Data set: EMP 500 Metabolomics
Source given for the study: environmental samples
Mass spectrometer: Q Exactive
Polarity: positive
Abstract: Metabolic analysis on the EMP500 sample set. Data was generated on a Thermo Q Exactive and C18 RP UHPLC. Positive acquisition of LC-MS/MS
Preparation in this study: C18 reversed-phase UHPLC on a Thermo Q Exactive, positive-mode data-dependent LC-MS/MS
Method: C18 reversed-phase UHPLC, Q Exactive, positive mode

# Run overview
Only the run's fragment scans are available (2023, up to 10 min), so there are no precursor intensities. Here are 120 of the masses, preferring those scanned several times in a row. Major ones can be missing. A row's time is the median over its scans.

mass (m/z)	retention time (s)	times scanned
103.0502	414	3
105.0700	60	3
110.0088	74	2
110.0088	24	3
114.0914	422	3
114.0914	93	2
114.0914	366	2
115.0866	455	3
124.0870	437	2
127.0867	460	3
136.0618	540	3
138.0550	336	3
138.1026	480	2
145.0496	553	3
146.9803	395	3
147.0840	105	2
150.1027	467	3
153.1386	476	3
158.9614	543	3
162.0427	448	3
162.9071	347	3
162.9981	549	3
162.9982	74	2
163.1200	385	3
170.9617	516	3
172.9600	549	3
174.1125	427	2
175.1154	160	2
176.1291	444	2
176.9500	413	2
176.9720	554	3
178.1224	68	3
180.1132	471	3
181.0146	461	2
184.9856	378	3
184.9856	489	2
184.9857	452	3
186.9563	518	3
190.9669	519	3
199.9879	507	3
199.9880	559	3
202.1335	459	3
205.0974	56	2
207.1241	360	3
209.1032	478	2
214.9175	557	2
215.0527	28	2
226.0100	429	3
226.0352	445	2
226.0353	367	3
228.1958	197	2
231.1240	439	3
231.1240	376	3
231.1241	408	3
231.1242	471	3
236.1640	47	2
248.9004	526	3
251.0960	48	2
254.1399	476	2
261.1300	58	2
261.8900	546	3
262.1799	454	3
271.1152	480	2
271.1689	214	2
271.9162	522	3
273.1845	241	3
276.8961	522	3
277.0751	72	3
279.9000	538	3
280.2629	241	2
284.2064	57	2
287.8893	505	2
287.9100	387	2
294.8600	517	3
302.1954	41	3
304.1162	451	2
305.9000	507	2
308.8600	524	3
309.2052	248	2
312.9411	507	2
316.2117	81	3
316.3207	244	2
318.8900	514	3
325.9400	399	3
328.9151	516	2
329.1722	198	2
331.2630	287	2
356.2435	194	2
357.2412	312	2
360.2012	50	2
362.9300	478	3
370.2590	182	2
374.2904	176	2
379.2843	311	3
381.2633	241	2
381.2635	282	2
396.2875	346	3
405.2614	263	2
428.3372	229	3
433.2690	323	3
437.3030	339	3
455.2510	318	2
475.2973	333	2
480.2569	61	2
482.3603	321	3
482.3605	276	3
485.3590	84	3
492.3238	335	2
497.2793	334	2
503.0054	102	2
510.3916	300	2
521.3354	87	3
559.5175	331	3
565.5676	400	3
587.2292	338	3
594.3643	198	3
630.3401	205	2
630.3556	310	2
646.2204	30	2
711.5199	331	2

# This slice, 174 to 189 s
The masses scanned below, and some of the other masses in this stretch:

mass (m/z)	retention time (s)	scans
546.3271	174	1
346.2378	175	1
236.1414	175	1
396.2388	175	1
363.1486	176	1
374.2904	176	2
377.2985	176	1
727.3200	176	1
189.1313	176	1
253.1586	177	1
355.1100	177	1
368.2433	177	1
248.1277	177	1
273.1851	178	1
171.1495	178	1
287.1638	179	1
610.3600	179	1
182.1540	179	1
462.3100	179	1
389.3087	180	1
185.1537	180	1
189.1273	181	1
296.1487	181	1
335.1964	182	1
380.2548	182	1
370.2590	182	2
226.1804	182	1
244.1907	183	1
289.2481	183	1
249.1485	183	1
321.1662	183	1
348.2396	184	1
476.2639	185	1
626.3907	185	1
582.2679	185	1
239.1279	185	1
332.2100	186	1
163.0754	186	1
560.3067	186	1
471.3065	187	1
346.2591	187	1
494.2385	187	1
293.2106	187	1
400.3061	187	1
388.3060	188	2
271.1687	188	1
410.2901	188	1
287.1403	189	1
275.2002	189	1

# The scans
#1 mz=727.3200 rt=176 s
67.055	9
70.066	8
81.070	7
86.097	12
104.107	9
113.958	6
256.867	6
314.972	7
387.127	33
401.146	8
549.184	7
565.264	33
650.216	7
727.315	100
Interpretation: Low-mass fragments fit 104.107 C5H14NO+, 86.097 C5H12N+, 81.070 C6H9+, 70.066 C4H8N+, 67.055 C5H7+.

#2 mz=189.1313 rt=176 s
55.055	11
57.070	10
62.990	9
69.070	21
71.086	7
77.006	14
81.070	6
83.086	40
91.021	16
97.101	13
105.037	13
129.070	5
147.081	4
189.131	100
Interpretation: C10H21OS+; most likely C10H20OS as [M+H]+. No structure assigned.
Fragment ions:
  55.055 C4H7+ (loss of C6H14OS)
  57.070 C4H9+ (loss of C6H12OS)
  62.990 CH3OS+ (loss of C9H18)
  69.070 C5H9+ (loss of C5H12OS)
  71.086 C5H11+ (loss of C5H10OS)
  77.006 C2H5OS+ (loss of C8H16)
  81.070 C6H9+
  83.086 C6H11+ (loss of C4H10OS)
  91.021 C3H7OS+ (loss of C7H14)
  97.101 C7H13+ (loss of C3H8OS)
  105.037 C4H9OS+ (loss of C6H12)
  189.131 C10H21OS+ (precursor)

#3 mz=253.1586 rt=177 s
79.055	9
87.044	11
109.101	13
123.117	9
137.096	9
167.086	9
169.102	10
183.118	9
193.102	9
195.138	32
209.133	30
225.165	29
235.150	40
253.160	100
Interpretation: Ion formula C18H21O+; adduct and structure open.
Structure candidates for C18H22O2 [M+H-H2O]+, most likely first:
  Dienedione, CC12CCC3=C4CCC(=O)C=C4CCC3C1CCC2=O: 0.14
  none of these: 0.86
Fragment ions:
  79.055 C6H7+ (loss of C12H14O)
  109.101 C8H13+ (loss of C10H8O)
  123.117 C9H15+ (loss of C9H6O)
  137.096 C9H13O+ (loss of C9H8)
  167.086 C13H11+ (loss of C5H10O)
  169.102 C13H13+ (loss of C5H8O)
  183.118 C14H15+ (loss of C4H6O)
  193.102 C15H13+ (loss of C3H8O)
  209.133 C16H17+ (loss of C2H4O)
  225.165 C17H21+ (loss of CO)
  235.150 C18H19+ (loss of H2O)
  253.160 C18H21O+ (precursor)

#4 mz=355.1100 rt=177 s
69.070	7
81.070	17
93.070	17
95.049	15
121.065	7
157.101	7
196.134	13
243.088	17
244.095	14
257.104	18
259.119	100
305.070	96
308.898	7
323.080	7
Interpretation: Low-mass fragments fit 157.101 C12H13+, 121.065 C8H9O+, 95.049 C6H7O+, 93.070 C7H9+, 81.070 C6H9+, 69.070 C5H9+.

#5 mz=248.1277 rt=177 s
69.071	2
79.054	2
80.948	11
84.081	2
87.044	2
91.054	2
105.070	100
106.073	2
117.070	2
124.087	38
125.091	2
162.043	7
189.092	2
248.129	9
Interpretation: Tentative composition C14H18NO3+.
Fragment ions:
  105.070 C8H9+ (loss of C6H9NO3)
  248.129 C14H18NO3+ (precursor)

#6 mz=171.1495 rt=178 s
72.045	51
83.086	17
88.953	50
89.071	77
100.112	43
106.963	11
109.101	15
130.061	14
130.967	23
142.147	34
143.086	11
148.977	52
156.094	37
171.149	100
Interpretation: C9H19N2O+; most likely C9H18N2O as [M+H]+. No structure assigned.
Structure candidates for C9H18N2O [M+H]+, most likely first:
  3-Cyclohexyl-1,1-dimethylurea, CN(C)C(=O)NC1CCCCC1: 0.32
  1-Cyclohexyl-3-ethylurea, CCNC(=O)NC1CCCCC1: 0.04
  none of these: 0.64
Fragment ions:
  72.045 C3H6NO+ (loss of C6H13N)
  83.086 C6H11+ (loss of C3H8N2O)
  89.071 C3H9N2O+ (loss of C6H10)
  100.112 C6H14N+ (loss of C3H5NO)
  109.101 C8H13+ (loss of CH6N2O)
  171.149 C9H19N2O+ (precursor)

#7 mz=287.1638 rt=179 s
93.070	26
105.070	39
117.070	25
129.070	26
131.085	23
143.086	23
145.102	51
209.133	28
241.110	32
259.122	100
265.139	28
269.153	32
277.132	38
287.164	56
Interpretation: Ion formula C18H23O3+; adduct and structure open.
Fragment ions:
  93.070 C7H9+ (loss of C11H14O3)
  105.070 C8H9+ (loss of C10H14O3)
  117.070 C9H9+ (loss of C9H14O3)
  129.070 C10H9+ (loss of C8H14O3)
  131.085 C10H11+ (loss of C8H12O3)
  143.086 C11H11+ (loss of C7H12O3)
  145.102 C11H13+ (loss of C7H10O3)
  209.133 C16H17+ (loss of C2H6O3)
  269.153 C18H21O2+ (loss of H2O)
  287.164 C18H23O3+ (precursor)

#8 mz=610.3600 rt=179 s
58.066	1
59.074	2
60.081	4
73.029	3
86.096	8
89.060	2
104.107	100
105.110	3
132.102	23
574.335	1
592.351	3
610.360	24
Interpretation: Ranked ion formulas (unconfirmed): C32H52NO10+, score 0.65. If C32H52NO10+: assigned product ions: 132.102 C6H14NO2+, 104.107 C5H14NO+, 86.096 C5H12N+.

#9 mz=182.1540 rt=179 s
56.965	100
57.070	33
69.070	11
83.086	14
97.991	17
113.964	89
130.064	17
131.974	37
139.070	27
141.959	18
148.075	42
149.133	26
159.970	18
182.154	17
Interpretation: Tentative composition C11H20NO+. Much of the strong signal is not assigned to this ion.

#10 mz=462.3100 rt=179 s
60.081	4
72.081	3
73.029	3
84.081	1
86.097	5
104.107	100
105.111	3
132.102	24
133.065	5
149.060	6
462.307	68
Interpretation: Low-mass fragments fit 132.102 C6H14NO2+, 104.107 C5H14NO+, 86.097 C5H12N+. Ranked ion formulas (unconfirmed): C29H40N3O2+, score 0.13.

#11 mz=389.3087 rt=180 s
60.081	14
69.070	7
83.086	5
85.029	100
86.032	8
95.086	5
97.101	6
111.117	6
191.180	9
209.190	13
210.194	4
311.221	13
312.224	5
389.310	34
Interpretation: Tentative composition C21H42NO5+. The selected precursor is its M+1 isotope peak.

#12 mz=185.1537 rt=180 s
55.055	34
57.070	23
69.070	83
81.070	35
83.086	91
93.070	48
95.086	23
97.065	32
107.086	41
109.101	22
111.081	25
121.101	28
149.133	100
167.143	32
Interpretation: [M+H]+ of C11H20O2; probably delta-Undecalactone, CCCCCCC1CCCC(=O)O1 or a near isomer.
Structure candidates, most likely first:
  delta-Undecalactone, CCCCCCC1CCCC(=O)O1 as [M+H]+: 0.31
  11-hydroxyundecanoic acid, O=C(O)CCCCCCCCCCO as [M+H-H2O]+: 0.06
  CCCCCCC1(C)CCC(=O)O1 as [M+H]+: 0.04
  none of these: 0.59
Fragment ions:
  55.055 C4H7+ (loss of C7H14O2)
  57.070 C4H9+ (loss of C7H12O2)
  69.070 C5H9+ (loss of C6H12O2)
  81.070 C6H9+ (loss of C5H12O2)
  83.086 C6H11+ (loss of C5H10O2)
  93.070 C7H9+
  95.086 C7H11+ (loss of C4H10O2)
  97.065 C6H9O+ (loss of C5H12O)
  107.086 C8H11+
  109.101 C8H13+ (loss of C3H8O2)
  111.081 C7H11O+ (loss of C4H10O)
  121.101 C9H13+
  149.133 C11H17+ (loss of 2 H2O)
  167.143 C11H19O+ (loss of H2O)

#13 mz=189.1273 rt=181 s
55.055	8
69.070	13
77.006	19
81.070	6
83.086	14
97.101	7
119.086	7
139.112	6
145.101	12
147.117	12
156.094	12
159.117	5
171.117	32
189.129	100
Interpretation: Neutral losses: H2O to 171.117, CH2O to 159.117, C2H2O to 147.117. Low-mass fragments fit 171.117 C13H15+, 159.117 C12H15+, 147.117 C11H15+, 145.101 C11H13+, 119.086 C9H11+, 97.101 C7H13+, 83.086 C6H11+, 81.070 C6H9+, 69.070 C5H9+, 55.055 C4H7+.

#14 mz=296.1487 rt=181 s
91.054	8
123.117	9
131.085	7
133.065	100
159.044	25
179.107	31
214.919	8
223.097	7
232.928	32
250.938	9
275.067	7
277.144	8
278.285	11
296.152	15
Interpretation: Tentative composition C15H22NO5+.
Fragment ions:
  91.054 C7H7+
  123.117 C9H15+ (loss of C6H7NO5)
  131.085 C10H11+ (loss of C5H11NO5)
  133.065 C9H9O+ (loss of C6H13NO4)
  159.044 C10H7O2+
  179.107 C11H15O2+ (loss of C4H7NO3)
  223.097 C12H15O4+ (loss of C3H7NO)
  296.152 C15H22NO5+ (precursor)

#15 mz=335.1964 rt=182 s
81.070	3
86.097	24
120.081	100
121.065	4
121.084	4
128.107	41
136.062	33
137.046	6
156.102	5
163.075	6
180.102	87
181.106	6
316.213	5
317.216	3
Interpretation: Tentatively COC(=O)C(Cc1ccccc1)NC(=O)C(CC(C)C)NC(C)=O or a related isomer (C18H26N2O4, [M+H]+).
Fragment ions:
  86.097 C5H12N+
  120.081 C8H10N+
  128.107 C7H14NO+
  156.102 C8H14NO2+ (loss of C10H13NO2)
  163.075 C10H11O2+ (loss of C8H16N2O2)
  180.102 C10H14NO2+ (loss of C8H13NO2)

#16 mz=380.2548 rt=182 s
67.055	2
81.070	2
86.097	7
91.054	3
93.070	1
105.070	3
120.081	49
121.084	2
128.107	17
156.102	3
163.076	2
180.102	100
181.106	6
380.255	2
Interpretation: Ranked ion formulas (unconfirmed): C20H34N3O4+, score 0.67. If right, neutral C20H33N3O4, [M+H]+. If C20H34N3O4+: assigned ions: 180.102 C10H14NO2+, 128.107 C7H14NO+, 120.081 C8H10N+, 86.097 C5H12N+.

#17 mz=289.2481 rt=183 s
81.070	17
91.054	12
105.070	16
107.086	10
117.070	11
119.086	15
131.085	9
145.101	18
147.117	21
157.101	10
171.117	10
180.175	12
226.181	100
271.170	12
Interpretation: Tentative composition C15H33N2O3+. Another ion of the same compound would help confirm this.
Fragment ions:
  81.070 C6H9+
  91.054 C7H7+
  105.070 C8H9+
  107.086 C8H11+
  117.070 C9H9+
  119.086 C9H11+
  131.085 C10H11+
  145.101 C11H13+
  147.117 C11H15+
  157.101 C12H13+
  180.175 C12H22N+
  226.181 C13H24NO2+

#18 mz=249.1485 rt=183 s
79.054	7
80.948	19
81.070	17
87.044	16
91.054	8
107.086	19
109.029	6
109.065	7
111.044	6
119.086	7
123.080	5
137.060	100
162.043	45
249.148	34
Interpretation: C15H21O3+; most likely C15H20O3 as [M+H]+. No structure assigned.
Structure candidates for C15H20O3 [M+H]+, most likely first:
  Atractylenolide III, C=C1CCCC2(C)CC3(O)OC(=O)C(C)=C3CC12: 0.21
  none of these: 0.79
Fragment ions:
  79.054 C6H7+ (loss of C9H14O3)
  81.070 C6H9+ (loss of C9H12O3)
  87.044 C4H7O2+ (loss of C11H14O)
  91.054 C7H7+ (loss of C8H14O3)
  107.086 C8H11+ (loss of C7H10O3)
  109.029 C6H5O2+ (loss of C9H16O)
  109.065 C7H9O+ (loss of C8H12O2)
  111.044 C6H7O2+ (loss of C9H14O)
  119.086 C9H11+ (loss of C6H10O3)
  123.080 C8H11O+ (loss of C7H10O2)
  137.060 C8H9O2+ (loss of C7H12O)
  249.148 C15H21O3+ (precursor)

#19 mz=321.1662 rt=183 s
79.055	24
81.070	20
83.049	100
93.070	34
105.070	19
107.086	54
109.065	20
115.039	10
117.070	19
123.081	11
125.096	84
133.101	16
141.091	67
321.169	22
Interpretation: Tentative composition C13H25N2O7+. Another ion of the same compound would help confirm this.
Fragment ions:
  79.055 C6H7+
  81.070 C6H9+
  83.049 C5H7O+
  93.070 C7H9+
  105.070 C8H9+
  107.086 C8H11+
  109.065 C7H9O+
  115.039 C5H7O3+
  117.070 C9H9+
  123.081 C8H11O+ (loss of C5H14N2O6)
  125.096 C8H13O+ (loss of C5H12N2O6)
  133.101 C10H13+
  141.091 C8H13O2+ (loss of C5H12N2O5)
  321.169 C13H25N2O7+ (precursor)

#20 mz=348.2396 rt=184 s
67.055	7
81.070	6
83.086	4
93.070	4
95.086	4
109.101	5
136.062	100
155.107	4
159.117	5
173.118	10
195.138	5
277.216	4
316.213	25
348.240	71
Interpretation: Tentative composition C17H34NO6+. Another ion of the same compound would help confirm this. Much of the strong signal is not assigned to this ion.

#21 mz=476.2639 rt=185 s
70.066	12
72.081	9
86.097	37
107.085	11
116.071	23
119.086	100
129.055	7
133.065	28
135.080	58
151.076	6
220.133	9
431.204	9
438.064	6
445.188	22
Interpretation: Tentative composition C24H39NNaO7+. Another ion of the same compound would help confirm this.
Fragment ions:
  70.066 C4H8N+
  72.081 C4H10N+
  86.097 C5H12N+
  107.085 C8H11+
  116.071 C5H10NO2+
  119.086 C9H11+
  129.055 C6H9O3+
  133.065 C9H9O+
  135.080 C9H11O+
  151.076 C9H11O2+
  220.133 C13H18NO2+
  431.204 C22H32NaO7+ (loss of C2H7N)

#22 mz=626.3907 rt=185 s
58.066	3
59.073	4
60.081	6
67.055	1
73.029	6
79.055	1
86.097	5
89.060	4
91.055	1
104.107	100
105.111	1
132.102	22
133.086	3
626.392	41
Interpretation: Tentative composition C33H56NO10+. The call may need more than this one scan.
Fragment ions:
  73.029 C3H5O2+
  626.392 C33H56NO10+ (precursor)

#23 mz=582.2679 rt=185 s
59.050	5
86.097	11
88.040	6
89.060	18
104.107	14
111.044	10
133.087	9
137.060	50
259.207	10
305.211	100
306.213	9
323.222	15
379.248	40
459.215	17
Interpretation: Low-mass fragments fit 133.087 C6H13O3+, 111.044 C6H7O2+, 104.107 C5H14NO+, 89.060 C4H9O2+, 88.040 C3H6NO2+, 86.097 C5H12N+, 59.050 C3H7O+. Ranked ion formulas (unconfirmed): C32H40NO9+, score 0.12.

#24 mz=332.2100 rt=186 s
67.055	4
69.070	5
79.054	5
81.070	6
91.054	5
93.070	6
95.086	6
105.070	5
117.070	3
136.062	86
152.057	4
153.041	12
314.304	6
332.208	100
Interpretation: Low-mass fragments fit 136.062 C5H6N5+, 105.070 C8H9+, 95.086 C7H11+, 93.070 C7H9+, 91.054 C7H7+, 81.070 C6H9+, 79.054 C6H7+, 69.070 C5H9+, 67.055 C5H7+.

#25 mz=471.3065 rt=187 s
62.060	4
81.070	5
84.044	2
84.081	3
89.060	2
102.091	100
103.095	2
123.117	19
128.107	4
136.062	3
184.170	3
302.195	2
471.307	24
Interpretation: Tentative composition C24H43N2O7+.
Fragment ions:
  81.070 C6H9+
  102.091 C5H12NO+
  123.117 C9H15+
  128.107 C7H14NO+
  471.307 C24H43N2O7+ (precursor)

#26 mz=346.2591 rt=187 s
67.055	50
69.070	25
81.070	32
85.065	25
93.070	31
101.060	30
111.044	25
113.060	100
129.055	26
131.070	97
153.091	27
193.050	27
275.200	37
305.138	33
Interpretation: Tentatively the lipid FA 18:2;O3 (C18H32O5, [M+NH4]+).
Fragment ions:
  67.055 C5H7+
  69.070 C5H9+
  81.070 C6H9+
  85.065 C5H9O+
  93.070 C7H9+
  101.060 C5H9O2+
  111.044 C6H7O2+
  113.060 C6H9O2+
  129.055 C6H9O3+
  131.070 C6H11O3+
  153.091 C9H13O2+
  275.200 C18H27O2+

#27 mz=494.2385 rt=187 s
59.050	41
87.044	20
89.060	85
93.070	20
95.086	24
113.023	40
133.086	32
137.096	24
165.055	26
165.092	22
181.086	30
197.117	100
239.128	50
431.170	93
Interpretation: Ranked ion formulas (unconfirmed): C25H36NO9+, score 0.79. If C25H36NO9+: fragment formulas: 431.170 C23H27O8+, 239.128 C13H19O4+, 197.117 C11H17O3+, 181.086 C10H13O3+, 165.092 C10H13O2+, 165.055 C9H9O3+, 137.096 C9H13O+, 133.086 C6H13O3+, 113.023 C5H5O3+, 95.086 C7H11+, 93.070 C7H9+, 89.060 C4H9O2+, 87.044 C4H7O2+, 59.050 C3H7O+.

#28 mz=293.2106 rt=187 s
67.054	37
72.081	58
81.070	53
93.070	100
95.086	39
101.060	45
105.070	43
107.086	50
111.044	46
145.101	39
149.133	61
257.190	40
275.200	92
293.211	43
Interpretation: Appears at about the same time as scan 26, and the two masses fit one molecule, C18H32O5, as [M+NH4]+ there and [M+H-2H2O]+ here. Without that clue: Neutral losses: H2O to 275.200, 2 H2O to 257.190. Low-mass fragments fit 149.133 C11H17+, 145.101 C11H13+, 107.086 C8H11+, 105.070 C8H9+, 101.060 C5H9O2+, 95.086 C7H11+, 93.070 C7H9+, 81.070 C6H9+, 72.081 C4H10N+, 67.054 C5H7+.

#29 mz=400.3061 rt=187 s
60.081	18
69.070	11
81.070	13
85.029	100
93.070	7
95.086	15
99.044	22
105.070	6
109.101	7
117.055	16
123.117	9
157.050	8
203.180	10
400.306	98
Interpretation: Fragments are those of a acylcarnitine. Mass fits CAR 15:1;O, C22H41NO5, as [M+H]+.
Fragment ions:
  60.081 C3H10N+
  69.070 C5H9+
  81.070 C6H9+
  85.029 C4H5O2+
  93.070 C7H9+
  95.086 C7H11+
  99.044 C5H7O2+
  105.070 C8H9+
  109.101 C8H13+
  117.055 C5H9O3+
  123.117 C9H15+
  157.050 C7H9O4+
  203.180 C15H23+
  400.306 C22H42NO5+ (precursor)

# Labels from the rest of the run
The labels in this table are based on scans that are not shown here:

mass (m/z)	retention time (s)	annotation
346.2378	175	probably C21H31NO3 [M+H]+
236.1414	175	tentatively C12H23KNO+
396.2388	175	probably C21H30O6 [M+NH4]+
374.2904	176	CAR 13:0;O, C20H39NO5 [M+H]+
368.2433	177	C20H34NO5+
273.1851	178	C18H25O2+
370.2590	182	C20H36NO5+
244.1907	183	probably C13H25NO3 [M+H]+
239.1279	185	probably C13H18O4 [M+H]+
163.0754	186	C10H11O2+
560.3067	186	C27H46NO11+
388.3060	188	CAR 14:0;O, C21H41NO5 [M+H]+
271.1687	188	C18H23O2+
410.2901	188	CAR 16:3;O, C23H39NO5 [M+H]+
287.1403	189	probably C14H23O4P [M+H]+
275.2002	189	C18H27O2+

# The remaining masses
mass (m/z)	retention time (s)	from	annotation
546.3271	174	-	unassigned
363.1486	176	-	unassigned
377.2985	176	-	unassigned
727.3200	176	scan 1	unassigned
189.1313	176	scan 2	probably C10H20OS [M+H]+
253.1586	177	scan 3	C18H21O+
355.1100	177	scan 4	unassigned
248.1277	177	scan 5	tentatively C14H18NO3+
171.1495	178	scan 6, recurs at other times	probably C9H18N2O [M+H]+ (perhaps background, or a peak's tail)
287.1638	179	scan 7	C18H23O3+
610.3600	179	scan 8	unassigned
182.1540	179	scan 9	tentatively C11H20NO+ (the spectrum may be mixed)
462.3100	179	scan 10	unassigned
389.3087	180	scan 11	perhaps an isotope peak of C21H42NO5+
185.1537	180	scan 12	likely delta-Undecalactone or an isomer, C11H20O2 [M+H]+
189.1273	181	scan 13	unassigned
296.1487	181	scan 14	tentatively C15H22NO5+
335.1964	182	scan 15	tentatively COC(=O)C(Cc1ccccc1)NC(=O)C(CC(C)C)NC(C)=O or an isomer, C18H26N2O4 [M+H]+
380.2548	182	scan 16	unassigned
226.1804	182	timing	probably [M+H-H2O]+ of the molecule that gives 244.1907 (C13H25NO3)
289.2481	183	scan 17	tentatively C15H33N2O3+
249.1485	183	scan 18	probably C15H20O3 [M+H]+
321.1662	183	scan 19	tentatively C13H25N2O7+
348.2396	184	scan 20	tentatively C17H34NO6+ (the spectrum may be mixed)
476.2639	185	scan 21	tentatively C24H39NNaO7+
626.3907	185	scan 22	tentatively C33H56NO10+
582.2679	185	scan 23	unassigned
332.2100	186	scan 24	unassigned
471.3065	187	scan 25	tentatively C24H43N2O7+
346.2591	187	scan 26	tentatively FA 18:2;O3, C18H32O5 [M+NH4]+
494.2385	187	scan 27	unassigned
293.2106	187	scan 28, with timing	probably [M+H-2H2O]+ of the molecule that gives 346.2591 (tentatively FA 18:2;O3)
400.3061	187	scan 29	CAR 15:1;O, C22H41NO5 [M+H]+

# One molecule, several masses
- At 183 s, 2 masses probably come from one molecule, C13H25NO3: 244.1907 [M+H]+ and 226.1804 [M+H-H2O]+.
- At 187 s, 2 masses probably come from one molecule, tentatively FA 18:2;O3 (C18H32O5): 346.2591 [M+NH4]+ and 293.2106 [M+H-2H2O]+.